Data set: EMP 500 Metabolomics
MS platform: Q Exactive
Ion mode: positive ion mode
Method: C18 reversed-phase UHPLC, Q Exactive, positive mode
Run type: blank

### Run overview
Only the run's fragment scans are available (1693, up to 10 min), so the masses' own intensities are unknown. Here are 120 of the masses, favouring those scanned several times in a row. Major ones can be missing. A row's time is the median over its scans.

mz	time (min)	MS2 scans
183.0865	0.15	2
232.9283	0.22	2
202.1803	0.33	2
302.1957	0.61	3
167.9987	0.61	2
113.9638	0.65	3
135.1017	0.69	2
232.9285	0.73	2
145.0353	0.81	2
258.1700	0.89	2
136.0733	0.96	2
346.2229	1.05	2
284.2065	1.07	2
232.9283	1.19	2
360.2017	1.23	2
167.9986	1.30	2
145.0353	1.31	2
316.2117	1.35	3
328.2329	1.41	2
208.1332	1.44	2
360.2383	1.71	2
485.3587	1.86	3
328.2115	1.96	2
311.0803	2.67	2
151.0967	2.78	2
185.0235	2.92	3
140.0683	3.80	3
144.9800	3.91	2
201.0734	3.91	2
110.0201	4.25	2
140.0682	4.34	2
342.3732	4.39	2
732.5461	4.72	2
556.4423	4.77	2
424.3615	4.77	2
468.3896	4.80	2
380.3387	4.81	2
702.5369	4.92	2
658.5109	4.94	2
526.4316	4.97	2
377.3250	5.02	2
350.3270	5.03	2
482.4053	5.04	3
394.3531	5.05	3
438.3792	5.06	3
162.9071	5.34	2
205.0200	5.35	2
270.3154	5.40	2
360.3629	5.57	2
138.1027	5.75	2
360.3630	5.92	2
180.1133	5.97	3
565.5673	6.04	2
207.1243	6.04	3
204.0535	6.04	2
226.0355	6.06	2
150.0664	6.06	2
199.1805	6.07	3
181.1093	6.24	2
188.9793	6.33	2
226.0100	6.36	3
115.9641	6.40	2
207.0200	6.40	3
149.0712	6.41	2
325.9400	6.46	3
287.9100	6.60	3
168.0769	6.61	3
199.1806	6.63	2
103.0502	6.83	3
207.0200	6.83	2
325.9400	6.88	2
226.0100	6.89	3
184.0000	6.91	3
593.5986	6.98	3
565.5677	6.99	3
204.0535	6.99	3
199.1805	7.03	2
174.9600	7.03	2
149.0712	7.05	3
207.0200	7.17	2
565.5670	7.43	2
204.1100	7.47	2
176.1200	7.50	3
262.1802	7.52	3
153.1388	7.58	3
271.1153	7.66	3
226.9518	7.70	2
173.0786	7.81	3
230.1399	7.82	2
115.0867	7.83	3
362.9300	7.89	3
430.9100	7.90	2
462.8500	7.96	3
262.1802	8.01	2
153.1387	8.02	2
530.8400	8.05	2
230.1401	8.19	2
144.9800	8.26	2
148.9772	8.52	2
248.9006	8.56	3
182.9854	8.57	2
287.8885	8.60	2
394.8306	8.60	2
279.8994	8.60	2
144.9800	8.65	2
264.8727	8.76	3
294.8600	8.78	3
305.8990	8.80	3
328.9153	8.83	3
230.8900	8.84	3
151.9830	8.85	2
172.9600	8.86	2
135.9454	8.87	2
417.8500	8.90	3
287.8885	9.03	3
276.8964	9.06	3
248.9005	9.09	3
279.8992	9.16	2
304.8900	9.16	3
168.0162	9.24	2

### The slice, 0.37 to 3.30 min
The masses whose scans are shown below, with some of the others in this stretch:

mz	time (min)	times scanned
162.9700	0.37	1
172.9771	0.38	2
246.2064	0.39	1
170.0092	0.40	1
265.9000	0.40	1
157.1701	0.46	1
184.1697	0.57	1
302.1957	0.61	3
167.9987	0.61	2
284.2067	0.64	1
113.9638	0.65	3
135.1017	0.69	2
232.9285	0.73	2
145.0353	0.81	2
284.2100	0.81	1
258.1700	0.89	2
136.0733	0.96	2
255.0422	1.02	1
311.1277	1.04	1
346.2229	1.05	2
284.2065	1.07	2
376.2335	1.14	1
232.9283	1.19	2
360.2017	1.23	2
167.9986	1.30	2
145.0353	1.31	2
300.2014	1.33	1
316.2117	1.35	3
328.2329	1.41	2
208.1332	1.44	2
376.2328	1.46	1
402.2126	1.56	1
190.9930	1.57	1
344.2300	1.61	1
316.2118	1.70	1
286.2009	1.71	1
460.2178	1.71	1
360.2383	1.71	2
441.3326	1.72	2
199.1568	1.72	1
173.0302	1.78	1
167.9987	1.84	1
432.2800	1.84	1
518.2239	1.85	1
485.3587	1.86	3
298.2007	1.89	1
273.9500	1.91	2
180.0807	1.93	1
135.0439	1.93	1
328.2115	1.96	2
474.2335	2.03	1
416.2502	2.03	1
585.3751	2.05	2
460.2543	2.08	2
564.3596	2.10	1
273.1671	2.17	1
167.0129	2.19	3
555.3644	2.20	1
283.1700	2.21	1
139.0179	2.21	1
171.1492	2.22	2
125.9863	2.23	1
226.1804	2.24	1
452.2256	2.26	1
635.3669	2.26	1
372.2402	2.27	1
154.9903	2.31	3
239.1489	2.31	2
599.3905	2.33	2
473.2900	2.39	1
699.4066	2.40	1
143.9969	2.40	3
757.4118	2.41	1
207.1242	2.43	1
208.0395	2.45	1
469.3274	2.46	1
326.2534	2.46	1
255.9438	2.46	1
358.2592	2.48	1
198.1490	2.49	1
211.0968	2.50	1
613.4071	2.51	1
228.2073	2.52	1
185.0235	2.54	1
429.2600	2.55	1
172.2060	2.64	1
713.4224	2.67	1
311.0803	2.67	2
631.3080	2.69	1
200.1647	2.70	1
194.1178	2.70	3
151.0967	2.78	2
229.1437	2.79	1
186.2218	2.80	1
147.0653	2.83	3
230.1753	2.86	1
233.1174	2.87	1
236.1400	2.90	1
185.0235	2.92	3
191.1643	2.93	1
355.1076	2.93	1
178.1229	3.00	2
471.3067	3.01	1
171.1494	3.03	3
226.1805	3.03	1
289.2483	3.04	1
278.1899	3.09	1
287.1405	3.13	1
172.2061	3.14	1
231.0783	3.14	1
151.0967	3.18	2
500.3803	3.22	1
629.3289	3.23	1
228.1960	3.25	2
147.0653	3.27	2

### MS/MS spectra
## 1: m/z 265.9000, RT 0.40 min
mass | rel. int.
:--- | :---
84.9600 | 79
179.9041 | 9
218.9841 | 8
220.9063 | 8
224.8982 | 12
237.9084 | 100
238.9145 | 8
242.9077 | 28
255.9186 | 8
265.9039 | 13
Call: Likely inorganic or metal-containing ion. (p = 0.80)

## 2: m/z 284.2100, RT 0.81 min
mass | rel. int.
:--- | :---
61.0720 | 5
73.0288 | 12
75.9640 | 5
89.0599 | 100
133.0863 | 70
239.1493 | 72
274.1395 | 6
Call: Fragments with one fitting formula: 73.0288 C3H5O2+.

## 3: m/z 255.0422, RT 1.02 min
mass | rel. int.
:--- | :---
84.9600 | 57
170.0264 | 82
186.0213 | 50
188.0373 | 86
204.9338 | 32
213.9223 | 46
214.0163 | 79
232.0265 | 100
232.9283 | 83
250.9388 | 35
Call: Probably not a sample metabolite as such: iron adduct ion, FeC10H14N3Na+. This scan alone may not settle the call. (p = 0.70)

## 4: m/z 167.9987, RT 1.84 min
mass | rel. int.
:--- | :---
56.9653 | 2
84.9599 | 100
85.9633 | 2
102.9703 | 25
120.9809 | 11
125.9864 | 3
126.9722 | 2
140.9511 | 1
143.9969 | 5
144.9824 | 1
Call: Likely inorganic or metal-containing ion. (p = 0.80)

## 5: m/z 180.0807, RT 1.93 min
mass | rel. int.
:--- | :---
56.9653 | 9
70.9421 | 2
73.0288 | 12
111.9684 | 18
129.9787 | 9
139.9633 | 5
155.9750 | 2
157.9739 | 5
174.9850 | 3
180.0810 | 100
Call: Fragments with one fitting formula: 73.0288 C3H5O2+.

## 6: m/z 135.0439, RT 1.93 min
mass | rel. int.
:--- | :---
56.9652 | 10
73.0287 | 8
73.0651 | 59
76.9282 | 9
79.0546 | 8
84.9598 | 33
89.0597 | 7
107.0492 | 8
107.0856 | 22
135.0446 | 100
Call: Tentative composition C8H7O2+.

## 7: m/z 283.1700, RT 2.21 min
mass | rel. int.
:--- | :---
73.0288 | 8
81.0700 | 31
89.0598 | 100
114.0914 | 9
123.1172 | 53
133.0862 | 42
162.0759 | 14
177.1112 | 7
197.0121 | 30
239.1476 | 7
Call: Tentative composition C19H23O2+. May be an in-source fragment. (p = 0.78).
Annotated peaks:
123.1172 C9H15+
81.0700 C6H9+
73.0288 C3H5O2+

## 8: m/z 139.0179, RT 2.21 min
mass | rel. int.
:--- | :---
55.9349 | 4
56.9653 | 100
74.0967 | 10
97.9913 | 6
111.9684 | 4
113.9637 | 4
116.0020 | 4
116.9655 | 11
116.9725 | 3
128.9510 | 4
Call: Likely inorganic or metal-containing ion. (p = 0.80)

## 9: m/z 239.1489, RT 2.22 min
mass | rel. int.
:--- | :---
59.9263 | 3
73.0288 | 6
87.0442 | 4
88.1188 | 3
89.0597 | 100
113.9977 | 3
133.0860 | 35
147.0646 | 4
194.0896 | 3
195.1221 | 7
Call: [M+H]+ of C10H22O6, probably pentaethylene glycol, OCCOCCOCCOCCOCCO. (p = 0.89). Likely class: Organooxygen compounds.
Annotated peaks:
195.1221 C8H19O5+ loss of C2H4O
133.0860 C6H13O3+ from *CCOCCOCCO
89.0597 C4H9O2+ from *CCOCCO
87.0442 C4H7O2+
73.0288 C3H5O2+
Structure candidates for C10H22O6 [M+H]+, most likely first:
pentaethylene glycol, OCCOCCOCCOCCOCCO, p=0.89
not listed, p=0.11

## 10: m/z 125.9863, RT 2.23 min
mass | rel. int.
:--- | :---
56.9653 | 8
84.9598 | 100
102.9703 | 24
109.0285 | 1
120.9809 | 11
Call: Probably not a sample metabolite as such: calcium adduct ion, CaC3H4NO2+. (p = 0.65)

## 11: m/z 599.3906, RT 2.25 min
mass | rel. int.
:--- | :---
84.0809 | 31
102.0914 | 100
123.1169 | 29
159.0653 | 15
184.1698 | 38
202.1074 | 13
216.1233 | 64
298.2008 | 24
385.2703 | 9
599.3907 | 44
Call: Ranked ion formulas (unconfirmed): C31H55N2O9+ 0.73. Under C31H55N2O9+: assigned product ions: 385.2703 C20H37N2O5+, 298.2008 C16H28NO4+, 216.1233 C10H18NO4+, 202.1074 C9H16NO4+, 184.1698 C11H22NO+, 159.0653 C7H11O4+, 123.1169 C9H15+, 102.0914 C5H12NO+, 84.0809 C5H10N+.

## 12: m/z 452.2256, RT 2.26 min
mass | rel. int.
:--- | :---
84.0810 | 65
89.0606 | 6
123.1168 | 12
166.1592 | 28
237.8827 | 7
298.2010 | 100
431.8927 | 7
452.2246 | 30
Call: Tentatively COC(=O)CCC(=O)OCCN1C(C)(C)CC(OC(=O)CCC(=O)OC)CC1(C)C (C21H35NO8, [M+Na]+). (p = 0.51).
Annotated peaks:
452.2246 C21H35NNaO8+ precursor
298.2010 C16H28NO4+
166.1592 C11H20N+
123.1168 C9H15+
89.0606 C4H9O2+
84.0810 C5H10N+
Structure candidates for C21H35NO8 [M+Na]+, most likely first:
COC(=O)CCC(=O)OCCN1C(C)(C)CC(OC(=O)CCC(=O)OC)CC1(C)C, p=0.51
not listed, p=0.49

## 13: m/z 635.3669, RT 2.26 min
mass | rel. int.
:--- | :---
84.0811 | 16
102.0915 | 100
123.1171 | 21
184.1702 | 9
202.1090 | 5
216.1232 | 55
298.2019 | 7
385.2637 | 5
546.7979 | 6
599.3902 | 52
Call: Precursor loses HCl to 599.3902. Fragments with one fitting formula: 123.1171 C9H15+, 102.0915 C5H12NO+, 84.0811 C5H10N+. Possible markers: 84.0811 (lysine or pipecolate immonium).

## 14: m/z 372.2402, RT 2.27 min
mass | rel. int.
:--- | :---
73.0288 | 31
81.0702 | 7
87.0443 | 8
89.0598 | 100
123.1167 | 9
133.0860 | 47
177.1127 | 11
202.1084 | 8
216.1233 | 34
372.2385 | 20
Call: Fragments with one fitting formula: 133.0860 C6H13O3+, 123.1167 C9H15+, 89.0598 C4H9O2+, 87.0443 C4H7O2+, 81.0702 C6H9+, 73.0288 C3H5O2+. Possible markers: 133.0860 (polyethylene glycol unit), 89.0598 (polyethylene glycol unit).

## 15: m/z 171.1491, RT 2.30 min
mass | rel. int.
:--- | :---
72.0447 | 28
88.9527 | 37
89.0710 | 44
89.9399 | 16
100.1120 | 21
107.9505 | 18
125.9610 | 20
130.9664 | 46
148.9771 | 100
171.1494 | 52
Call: Likely formula C9H18N2O ([M+H]+, ion C9H19N2O+). Much of the strong signal is not assigned to this ion.

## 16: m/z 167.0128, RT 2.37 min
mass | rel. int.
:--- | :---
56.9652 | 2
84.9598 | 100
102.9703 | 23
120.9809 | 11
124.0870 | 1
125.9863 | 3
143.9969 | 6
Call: Probably not a sample metabolite as such: calcium adduct ion, CaC5H7N2O2+. (p = 0.89)

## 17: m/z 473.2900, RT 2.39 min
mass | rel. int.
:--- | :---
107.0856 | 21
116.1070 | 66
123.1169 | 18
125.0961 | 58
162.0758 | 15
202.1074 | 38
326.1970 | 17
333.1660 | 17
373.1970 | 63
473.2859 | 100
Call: Fragments with one fitting formula: 125.0961 C8H13O+, 123.1169 C9H15+, 116.1070 C6H14NO+, 107.0856 C8H11+.

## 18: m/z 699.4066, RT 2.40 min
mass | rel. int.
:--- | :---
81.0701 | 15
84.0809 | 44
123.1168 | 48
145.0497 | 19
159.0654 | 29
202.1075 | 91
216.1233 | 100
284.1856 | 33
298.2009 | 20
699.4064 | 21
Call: Fragments with one fitting formula: 159.0654 C7H11O4+, 145.0497 C6H9O4+, 123.1168 C9H15+, 84.0809 C5H10N+, 81.0701 C6H9+. Possible markers: 84.0809 (lysine or pipecolate immonium). Ranked ion formulas (unconfirmed): C35H59N2O12+ 0.30.

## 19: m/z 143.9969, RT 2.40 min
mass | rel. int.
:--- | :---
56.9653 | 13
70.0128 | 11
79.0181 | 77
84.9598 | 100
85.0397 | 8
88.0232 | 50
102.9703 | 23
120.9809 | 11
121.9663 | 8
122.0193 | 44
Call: Fragments with one fitting formula: 79.0181 C5H3O+.

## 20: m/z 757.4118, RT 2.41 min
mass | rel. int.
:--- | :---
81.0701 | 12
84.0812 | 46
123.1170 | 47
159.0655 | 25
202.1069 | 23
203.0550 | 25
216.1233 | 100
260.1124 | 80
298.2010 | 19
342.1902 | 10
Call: Fragments with one fitting formula: 159.0655 C7H11O4+, 123.1170 C9H15+, 84.0812 C5H10N+, 81.0701 C6H9+. Possible markers: 84.0812 (lysine or pipecolate immonium). Ranked ion formulas (unconfirmed): C37H61N2O14+ 0.18.

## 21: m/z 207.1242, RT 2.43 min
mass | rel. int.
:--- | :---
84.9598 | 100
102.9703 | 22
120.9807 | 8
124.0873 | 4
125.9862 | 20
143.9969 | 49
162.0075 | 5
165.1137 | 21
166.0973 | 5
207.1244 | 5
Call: Tentative composition C10H15N4O+. The call may need more than this one scan. Much of the strong signal is not assigned to this ion.

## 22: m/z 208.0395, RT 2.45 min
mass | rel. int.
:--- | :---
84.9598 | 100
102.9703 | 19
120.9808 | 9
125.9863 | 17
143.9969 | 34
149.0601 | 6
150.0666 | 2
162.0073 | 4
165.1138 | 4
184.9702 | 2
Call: Probably not a sample metabolite as such: calcium adduct ion, CaC7H10N3O2+. (p = 0.80)

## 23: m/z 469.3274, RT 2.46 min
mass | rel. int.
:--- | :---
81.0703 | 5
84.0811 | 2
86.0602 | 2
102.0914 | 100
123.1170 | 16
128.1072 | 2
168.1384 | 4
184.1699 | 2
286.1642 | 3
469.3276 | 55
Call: Tentative composition C25H45N2O6+. (p = 0.52).
Annotated peaks:
469.3276 C25H45N2O6+ precursor
168.1384 C10H18NO+
123.1170 C9H15+
102.0914 C5H12NO+
81.0703 C6H9+

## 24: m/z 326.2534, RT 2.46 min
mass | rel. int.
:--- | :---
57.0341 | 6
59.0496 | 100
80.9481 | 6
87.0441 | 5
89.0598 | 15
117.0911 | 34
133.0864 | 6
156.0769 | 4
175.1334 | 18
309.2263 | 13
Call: Tentatively PPG (5), CC(O)COC(C)COC(C)COC(C)COC(C)CO (C15H32O6, [M+NH4]+). (p = 0.70). Likely class: Organooxygen compounds.
Annotated peaks:
175.1334 C9H19O3+
133.0864 C6H13O3+
117.0911 C6H13O2+
89.0598 C4H9O2+
87.0441 C4H7O2+
59.0496 C3H7O+
57.0341 C3H5O+
Structure candidates for C15H32O6 [M+NH4]+, most likely first:
PPG (5), CC(O)COC(C)COC(C)COC(C)COC(C)CO, p=0.70
OCCCOCCCOCCCOCCCOCCCO, p=0.09
CC(O)COCC(C)OC(C)COCC(C)OC(C)CO, p=0.03
not listed, p=0.18

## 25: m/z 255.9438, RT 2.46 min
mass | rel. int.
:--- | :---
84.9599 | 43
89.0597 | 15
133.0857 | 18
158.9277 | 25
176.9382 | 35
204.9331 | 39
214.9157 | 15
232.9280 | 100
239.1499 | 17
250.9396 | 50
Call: Likely inorganic or metal-containing ion. (p = 0.80)

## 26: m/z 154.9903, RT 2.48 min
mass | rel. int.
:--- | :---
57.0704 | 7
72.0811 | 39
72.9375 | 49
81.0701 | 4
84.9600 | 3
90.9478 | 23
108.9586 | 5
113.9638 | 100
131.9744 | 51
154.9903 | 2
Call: Probably not a sample metabolite as such: iron adduct ion, FeC4H7N2O+. (p = 0.94)

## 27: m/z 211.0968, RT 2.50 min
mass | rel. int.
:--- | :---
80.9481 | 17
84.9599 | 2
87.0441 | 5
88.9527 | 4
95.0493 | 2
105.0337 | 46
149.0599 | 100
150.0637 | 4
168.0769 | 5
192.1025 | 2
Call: [M+H]+ of C11H14O4; a weak lead is 2-(2-Hydroxyethoxy)ethyl benzoate, O=C(OCCOCCO)c1ccccc1 or something close to it. (p = 0.52). Likely class: Benzene and substituted derivatives.
Annotated peaks:
149.0599 C9H9O2+ loss of C2H6O2
105.0337 C7H5O+
87.0441 C4H7O2+
Structure candidates for C11H14O4 [M+H]+, most likely first:
2-(2-Hydroxyethoxy)ethyl benzoate, O=C(OCCOCCO)c1ccccc1, p=0.48
not listed, p=0.52

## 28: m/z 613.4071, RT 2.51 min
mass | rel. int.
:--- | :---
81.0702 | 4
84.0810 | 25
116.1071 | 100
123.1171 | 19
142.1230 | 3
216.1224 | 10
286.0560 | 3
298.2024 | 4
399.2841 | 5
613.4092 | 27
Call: Likely formula C32H56N2O9 ([M+H]+, ion C32H57N2O9+). (p = 0.76).
Annotated peaks:
613.4092 C32H57N2O9+ precursor
298.2024 C16H28NO4+
216.1224 C10H18NO4+
123.1171 C9H15+
116.1071 C6H14NO+
84.0810 C5H10N+

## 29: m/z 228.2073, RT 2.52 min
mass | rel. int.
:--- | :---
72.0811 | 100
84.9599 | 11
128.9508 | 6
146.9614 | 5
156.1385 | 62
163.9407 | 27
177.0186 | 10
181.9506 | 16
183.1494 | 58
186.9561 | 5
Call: Tentative composition C12H26N3O+. (p = 0.58).
Annotated peaks:
183.1494 C10H19N2O+ loss of C2H7N
156.1385 C9H18NO+ loss of C3H8N2
72.0811 C4H10N+

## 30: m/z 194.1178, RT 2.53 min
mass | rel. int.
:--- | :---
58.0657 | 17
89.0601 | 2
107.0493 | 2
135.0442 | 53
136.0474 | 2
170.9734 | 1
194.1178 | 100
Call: Likely formula C11H16NO2 ([M]+, ion C11H16NO2+). (p = 0.88).
Annotated peaks:
194.1178 C11H16NO2+ precursor
135.0442 C8H7O2+ loss of C3H9N
107.0493 C7H7O+ loss of C4H9NO
58.0657 C3H8N+
Structure candidates for C11H16NO2 [M]+, most likely first:
(4-carboxyphenyl)methyl-trimethylazanium, C[N+](C)(C)Cc1ccc(C(=O)O)cc1, p=0.57
(3-carboxyphenyl)methyl-trimethylazanium, C[N+](C)(C)Cc1cccc(C(=O)O)c1, p=0.06
not listed, p=0.37

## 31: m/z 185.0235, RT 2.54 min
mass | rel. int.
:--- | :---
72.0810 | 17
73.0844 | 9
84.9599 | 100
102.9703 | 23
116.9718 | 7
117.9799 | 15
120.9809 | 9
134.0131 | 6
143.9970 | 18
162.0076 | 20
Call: Probably not a sample metabolite as such: calcium adduct ion, CaC5H9N2O3+. (p = 0.93)

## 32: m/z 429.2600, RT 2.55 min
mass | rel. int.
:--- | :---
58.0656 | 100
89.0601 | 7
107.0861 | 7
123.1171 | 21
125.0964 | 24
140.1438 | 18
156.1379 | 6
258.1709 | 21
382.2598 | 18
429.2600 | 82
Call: Likely formula C21H36N2O7 ([M+H]+, ion C21H37N2O7+). (p = 0.81).
Annotated peaks:
429.2600 C21H37N2O7+ precursor
258.1709 C13H24NO4+
156.1379 C9H18NO+
140.1438 C9H18N+
125.0964 C8H13O+
123.1171 C9H15+
107.0861 C8H11+
89.0601 C4H9O2+
58.0656 C3H8N+

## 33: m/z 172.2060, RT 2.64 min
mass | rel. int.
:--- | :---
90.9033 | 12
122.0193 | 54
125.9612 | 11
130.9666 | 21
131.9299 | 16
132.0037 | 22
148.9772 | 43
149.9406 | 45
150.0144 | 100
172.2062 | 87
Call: Tentative composition C11H26N+. Much of the strong signal is not assigned to this ion.

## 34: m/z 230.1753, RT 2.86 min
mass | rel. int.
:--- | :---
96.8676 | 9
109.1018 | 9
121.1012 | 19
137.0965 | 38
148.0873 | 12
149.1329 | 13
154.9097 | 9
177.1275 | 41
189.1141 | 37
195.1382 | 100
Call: Likely formula C12H20O3 ([M+NH4]+, ion C12H24NO3+). (p = 0.89).
Annotated peaks:
195.1382 C12H19O2+ loss of H2O + NH3
177.1275 C12H17O+ loss of 2 H2O + NH3
149.1329 C11H17+
137.0965 C9H13O+
121.1012 C9H13+
109.1018 C8H13+

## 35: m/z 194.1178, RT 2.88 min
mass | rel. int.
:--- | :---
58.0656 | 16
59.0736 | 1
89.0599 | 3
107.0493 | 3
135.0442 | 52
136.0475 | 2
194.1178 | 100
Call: Likely formula C11H16NO2 ([M]+, ion C11H16NO2+). (p = 0.88).
Annotated peaks:
194.1178 C11H16NO2+ precursor
135.0442 C8H7O2+ loss of C3H9N
107.0493 C7H7O+ loss of C4H9NO
58.0656 C3H8N+
Structure candidates for C11H16NO2 [M]+, most likely first:
(4-carboxyphenyl)methyl-trimethylazanium, C[N+](C)(C)Cc1ccc(C(=O)O)cc1, p=0.57
(3-carboxyphenyl)methyl-trimethylazanium, C[N+](C)(C)Cc1cccc(C(=O)O)c1, p=0.06
not listed, p=0.37

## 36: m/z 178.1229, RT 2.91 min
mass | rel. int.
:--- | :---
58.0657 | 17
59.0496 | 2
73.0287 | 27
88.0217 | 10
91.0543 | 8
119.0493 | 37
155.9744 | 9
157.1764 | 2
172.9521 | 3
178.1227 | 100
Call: Ion formula C11H16NO+; adduct and structure open. (p = 1.00).
Annotated peaks:
178.1227 C11H16NO+ precursor
119.0493 C8H7O+ loss of C3H9N
91.0543 C7H7+ loss of C4H9NO
59.0496 C3H7O+
58.0657 C3H8N+
Structure candidates for C11H16NO [M]+, most likely first:
trimethyl(phenacyl)azanium, C[N+](C)(C)CC(=O)c1ccccc1, p=0.40
(2-formylphenyl)methyl-trimethylazanium, C[N+](C)(C)Cc1ccccc1C=O, p=0.14
(3-formylphenyl)methyl-trimethylazanium, C[N+](C)(C)Cc1cccc(C=O)c1, p=0.10
(4-formylphenyl)methyl-trimethylazanium, C[N+](C)(C)Cc1ccc(C=O)cc1, p=0.03
not listed, p=0.33

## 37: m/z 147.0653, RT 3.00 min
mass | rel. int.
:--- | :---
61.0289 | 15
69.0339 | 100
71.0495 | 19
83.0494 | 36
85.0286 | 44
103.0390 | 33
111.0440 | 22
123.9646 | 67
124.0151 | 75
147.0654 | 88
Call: Ion formula C6H11O4+; adduct and structure open. (p = 1.00).
Annotated peaks:
147.0654 C6H11O4+ precursor
111.0440 C6H7O2+ loss of 2 H2O
103.0390 C4H7O3+ loss of C2H4O
85.0286 C4H5O2+ loss of C2H6O2
83.0494 C5H7O+ loss of CH2O2 + H2O
71.0495 C4H7O+ loss of C2H4O3
69.0339 C4H5O+ loss of C2H6O3
61.0289 C2H5O2+ loss of C4H6O2
Structure candidates, most likely first:
Isosorbide, OC1COC2C(O)COC12 as [M+H]+, p=0.21
1,5-anhydro-glucitol, OCC1OCC(O)C(O)C1O as [M+H-H2O]+, p=0.08
Arabino-2-deoxyhexose, OCC1OC(O)CC(O)C1O as [M+H-H2O]+, p=0.07
2-[(1R)-1,2-dihydroxyethyl]oxolane-3,4-diol, OCC(O)C1OCC(O)C1O as [M+H-H2O]+, p=0.05
5-[(1R)-1,2-dihydroxyethyl]oxolane-2,4-diol, OCC(O)C1OC(O)CC1O as [M+H-H2O]+, p=0.03
not listed, p=0.56

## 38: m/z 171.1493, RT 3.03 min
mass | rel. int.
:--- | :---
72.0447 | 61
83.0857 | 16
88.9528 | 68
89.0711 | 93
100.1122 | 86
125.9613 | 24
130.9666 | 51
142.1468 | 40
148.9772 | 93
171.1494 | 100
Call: Likely formula C9H18N2O ([M+H]+, ion C9H19N2O+). (p = 0.90).
Annotated peaks:
171.1494 C9H19N2O+ precursor
100.1122 C6H14N+ loss of C3H5NO
89.0711 C3H9N2O+ loss of C6H10
83.0857 C6H11+ loss of C3H8N2O
72.0447 C3H6NO+ loss of C6H13N
Structure candidates for C9H18N2O [M+H]+, most likely first:
3-Cyclohexyl-1,1-dimethylurea, CN(C)C(=O)NC1CCCCC1, p=0.33
1-Cyclohexyl-3-ethylurea, CCNC(=O)NC1CCCCC1, p=0.04
not listed, p=0.63

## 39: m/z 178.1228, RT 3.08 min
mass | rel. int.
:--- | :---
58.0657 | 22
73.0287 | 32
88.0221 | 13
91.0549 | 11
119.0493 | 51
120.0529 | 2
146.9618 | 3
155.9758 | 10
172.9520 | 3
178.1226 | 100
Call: Ion formula C11H16NO+; adduct and structure open. (p = 1.00).
Annotated peaks:
178.1226 C11H16NO+ precursor
119.0493 C8H7O+ loss of C3H9N
91.0549 C7H7+ loss of C4H9NO
58.0657 C3H8N+
Structure candidates for C11H16NO [M]+, most likely first:
trimethyl(phenacyl)azanium, C[N+](C)(C)CC(=O)c1ccccc1, p=0.40
(2-formylphenyl)methyl-trimethylazanium, C[N+](C)(C)Cc1ccccc1C=O, p=0.14
(3-formylphenyl)methyl-trimethylazanium, C[N+](C)(C)Cc1cccc(C=O)c1, p=0.10
(4-formylphenyl)methyl-trimethylazanium, C[N+](C)(C)Cc1ccc(C=O)cc1, p=0.03
not listed, p=0.33

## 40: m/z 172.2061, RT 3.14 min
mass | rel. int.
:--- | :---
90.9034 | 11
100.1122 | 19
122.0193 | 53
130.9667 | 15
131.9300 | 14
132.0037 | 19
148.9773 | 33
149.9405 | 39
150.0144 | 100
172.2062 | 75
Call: Tentative composition C11H26N+. Much of the strong signal is not assigned to this ion.

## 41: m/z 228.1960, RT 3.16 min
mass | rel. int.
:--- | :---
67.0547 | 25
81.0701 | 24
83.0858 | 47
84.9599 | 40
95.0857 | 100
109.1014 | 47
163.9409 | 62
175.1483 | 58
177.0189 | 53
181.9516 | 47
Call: Ion formula C13H26NO2+; adduct and structure open. (p = 1.00).
Annotated peaks:
175.1483 C13H19+ loss of 2 H2O + NH3
109.1014 C8H13+
95.0857 C7H11+
83.0858 C6H11+
81.0701 C6H9+
67.0547 C5H7+

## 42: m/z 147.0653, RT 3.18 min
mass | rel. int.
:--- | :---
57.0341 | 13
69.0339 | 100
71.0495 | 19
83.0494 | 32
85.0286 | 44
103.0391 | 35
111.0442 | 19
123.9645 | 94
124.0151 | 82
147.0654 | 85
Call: Ion formula C6H11O4+; adduct and structure open. (p = 1.00).
Annotated peaks:
147.0654 C6H11O4+ precursor
111.0442 C6H7O2+ loss of 2 H2O
103.0391 C4H7O3+ loss of C2H4O
85.0286 C4H5O2+ loss of C2H6O2
83.0494 C5H7O+ loss of CH2O2 + H2O
71.0495 C4H7O+ loss of C2H4O3
69.0339 C4H5O+ loss of C2H6O3
57.0341 C3H5O+ loss of C3H6O3
Structure candidates, most likely first:
Isosorbide, OC1COC2C(O)COC12 as [M+H]+, p=0.21
1,5-anhydro-glucitol, OCC1OCC(O)C(O)C1O as [M+H-H2O]+, p=0.08
Arabino-2-deoxyhexose, OCC1OC(O)CC(O)C1O as [M+H-H2O]+, p=0.07
2-[(1R)-1,2-dihydroxyethyl]oxolane-3,4-diol, OCC(O)C1OCC(O)C1O as [M+H-H2O]+, p=0.05
5-[(1R)-1,2-dihydroxyethyl]oxolane-2,4-diol, OCC(O)C1OC(O)CC1O as [M+H-H2O]+, p=0.03
not listed, p=0.56

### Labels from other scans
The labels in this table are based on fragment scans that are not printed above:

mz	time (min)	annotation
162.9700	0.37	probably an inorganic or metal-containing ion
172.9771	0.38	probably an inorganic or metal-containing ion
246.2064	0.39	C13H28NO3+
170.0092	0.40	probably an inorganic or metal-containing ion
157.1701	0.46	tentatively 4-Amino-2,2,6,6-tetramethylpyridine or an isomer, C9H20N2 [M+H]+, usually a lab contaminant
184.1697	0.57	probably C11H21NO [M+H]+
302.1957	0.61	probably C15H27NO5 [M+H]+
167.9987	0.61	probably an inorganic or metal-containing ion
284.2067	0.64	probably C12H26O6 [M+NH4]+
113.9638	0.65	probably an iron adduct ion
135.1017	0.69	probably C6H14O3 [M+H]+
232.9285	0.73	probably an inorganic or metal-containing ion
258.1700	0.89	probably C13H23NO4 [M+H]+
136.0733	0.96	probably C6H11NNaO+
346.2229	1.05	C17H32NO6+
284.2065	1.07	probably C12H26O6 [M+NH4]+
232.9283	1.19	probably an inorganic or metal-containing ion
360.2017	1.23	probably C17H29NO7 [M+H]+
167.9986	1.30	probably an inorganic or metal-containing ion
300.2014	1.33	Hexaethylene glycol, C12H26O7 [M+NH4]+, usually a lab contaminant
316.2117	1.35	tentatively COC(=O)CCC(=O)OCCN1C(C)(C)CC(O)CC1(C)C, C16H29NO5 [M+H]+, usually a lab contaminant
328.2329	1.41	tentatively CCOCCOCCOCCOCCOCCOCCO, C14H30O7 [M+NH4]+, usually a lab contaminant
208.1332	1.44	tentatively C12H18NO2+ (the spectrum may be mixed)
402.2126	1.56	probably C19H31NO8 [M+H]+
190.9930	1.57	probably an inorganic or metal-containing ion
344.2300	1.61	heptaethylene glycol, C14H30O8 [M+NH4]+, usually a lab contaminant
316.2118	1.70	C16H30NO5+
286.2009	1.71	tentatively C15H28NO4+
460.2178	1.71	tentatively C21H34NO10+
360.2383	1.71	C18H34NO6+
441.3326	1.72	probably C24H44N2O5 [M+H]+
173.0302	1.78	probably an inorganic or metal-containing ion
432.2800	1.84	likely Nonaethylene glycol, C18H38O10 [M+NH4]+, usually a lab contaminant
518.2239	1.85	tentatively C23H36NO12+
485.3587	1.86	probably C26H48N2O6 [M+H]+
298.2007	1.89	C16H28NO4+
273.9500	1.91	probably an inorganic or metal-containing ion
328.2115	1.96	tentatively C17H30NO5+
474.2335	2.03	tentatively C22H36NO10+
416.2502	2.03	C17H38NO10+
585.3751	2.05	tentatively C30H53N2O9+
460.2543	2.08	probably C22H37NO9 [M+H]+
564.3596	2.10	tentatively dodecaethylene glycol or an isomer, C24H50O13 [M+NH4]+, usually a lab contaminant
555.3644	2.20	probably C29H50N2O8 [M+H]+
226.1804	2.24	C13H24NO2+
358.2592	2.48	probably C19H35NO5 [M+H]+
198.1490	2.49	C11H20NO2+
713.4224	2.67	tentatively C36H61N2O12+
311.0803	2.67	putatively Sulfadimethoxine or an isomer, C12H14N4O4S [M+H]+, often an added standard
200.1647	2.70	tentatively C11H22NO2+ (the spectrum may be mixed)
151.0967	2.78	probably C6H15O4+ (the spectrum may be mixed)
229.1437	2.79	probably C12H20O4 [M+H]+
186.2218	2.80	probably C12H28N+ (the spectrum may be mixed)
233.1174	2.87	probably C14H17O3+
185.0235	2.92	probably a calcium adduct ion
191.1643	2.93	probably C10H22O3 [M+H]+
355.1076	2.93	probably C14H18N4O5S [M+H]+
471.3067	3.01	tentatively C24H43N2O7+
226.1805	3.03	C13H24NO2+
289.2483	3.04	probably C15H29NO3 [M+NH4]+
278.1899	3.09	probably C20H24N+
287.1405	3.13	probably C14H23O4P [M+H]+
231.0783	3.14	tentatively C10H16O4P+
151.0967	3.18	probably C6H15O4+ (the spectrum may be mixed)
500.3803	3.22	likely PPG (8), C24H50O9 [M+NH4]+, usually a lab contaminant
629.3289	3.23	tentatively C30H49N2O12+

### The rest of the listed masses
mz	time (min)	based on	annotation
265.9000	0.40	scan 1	probably an inorganic or metal-containing ion
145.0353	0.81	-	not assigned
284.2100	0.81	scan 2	not assigned
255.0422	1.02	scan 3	probably an iron adduct ion
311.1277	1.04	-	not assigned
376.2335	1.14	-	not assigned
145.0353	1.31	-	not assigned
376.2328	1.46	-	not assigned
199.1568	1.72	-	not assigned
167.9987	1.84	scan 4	probably an inorganic or metal-containing ion
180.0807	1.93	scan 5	not assigned
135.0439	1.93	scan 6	tentatively C8H7O2+
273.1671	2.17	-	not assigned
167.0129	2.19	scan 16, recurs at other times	probably a calcium adduct ion (perhaps background, or a peak's tail)
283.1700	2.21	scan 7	tentatively C19H23O2+
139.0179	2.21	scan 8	probably an inorganic or metal-containing ion
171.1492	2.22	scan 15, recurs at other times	probably C9H18N2O [M+H]+ (the spectrum may be mixed) (perhaps background, or a peak's tail)
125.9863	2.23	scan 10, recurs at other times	probably a calcium adduct ion (perhaps background, or a peak's tail)
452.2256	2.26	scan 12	tentatively COC(=O)CCC(=O)OCCN1C(C)(C)CC(OC(=O)CCC(=O)OC)CC1(C)C, C21H35NO8 [M+Na]+, usually a lab contaminant
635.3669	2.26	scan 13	not assigned
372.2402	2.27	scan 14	not assigned
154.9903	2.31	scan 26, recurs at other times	probably an iron adduct ion (perhaps background, or a peak's tail)
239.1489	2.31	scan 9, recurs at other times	likely pentaethylene glycol, C10H22O6 [M+H]+, usually a lab contaminant (perhaps background, or a peak's tail)
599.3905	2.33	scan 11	not assigned
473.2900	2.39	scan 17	not assigned
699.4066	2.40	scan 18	not assigned
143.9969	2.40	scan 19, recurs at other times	not assigned (perhaps background, or a peak's tail)
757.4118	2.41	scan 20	not assigned
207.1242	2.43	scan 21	tentatively C10H15N4O+ (the spectrum may be mixed)
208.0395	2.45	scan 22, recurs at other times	probably a calcium adduct ion (perhaps background, or a peak's tail)
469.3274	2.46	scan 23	tentatively C25H45N2O6+
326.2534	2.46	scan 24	tentatively PPG (5), C15H32O6 [M+NH4]+, usually a lab contaminant
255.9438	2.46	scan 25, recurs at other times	probably an inorganic or metal-containing ion (perhaps background, or a peak's tail)
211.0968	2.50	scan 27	tentatively 2-(2-Hydroxyethoxy)ethyl benzoate or an isomer, C11H14O4 [M+H]+, usually a lab contaminant
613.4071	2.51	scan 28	probably C32H56N2O9 [M+H]+
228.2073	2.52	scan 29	tentatively C12H26N3O+
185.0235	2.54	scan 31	probably a calcium adduct ion
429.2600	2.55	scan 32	probably C21H36N2O7 [M+H]+
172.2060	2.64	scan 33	tentatively C11H26N+ (the spectrum may be mixed)
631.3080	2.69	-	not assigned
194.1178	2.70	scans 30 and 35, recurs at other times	probably C11H16NO2 [M]+ (perhaps background, or a peak's tail)
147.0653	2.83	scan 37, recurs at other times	C6H11O4+ (perhaps background, or a peak's tail)
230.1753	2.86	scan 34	probably C12H20O3 [M+NH4]+
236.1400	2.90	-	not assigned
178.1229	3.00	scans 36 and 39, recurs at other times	C11H16NO+ (perhaps background, or a peak's tail)
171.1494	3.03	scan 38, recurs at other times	probably C9H18N2O [M+H]+ (perhaps background, or a peak's tail)
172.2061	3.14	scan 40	tentatively C11H26N+ (the spectrum may be mixed)
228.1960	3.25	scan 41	C13H26NO2+
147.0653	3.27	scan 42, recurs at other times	C6H11O4+ (perhaps background, or a peak's tail)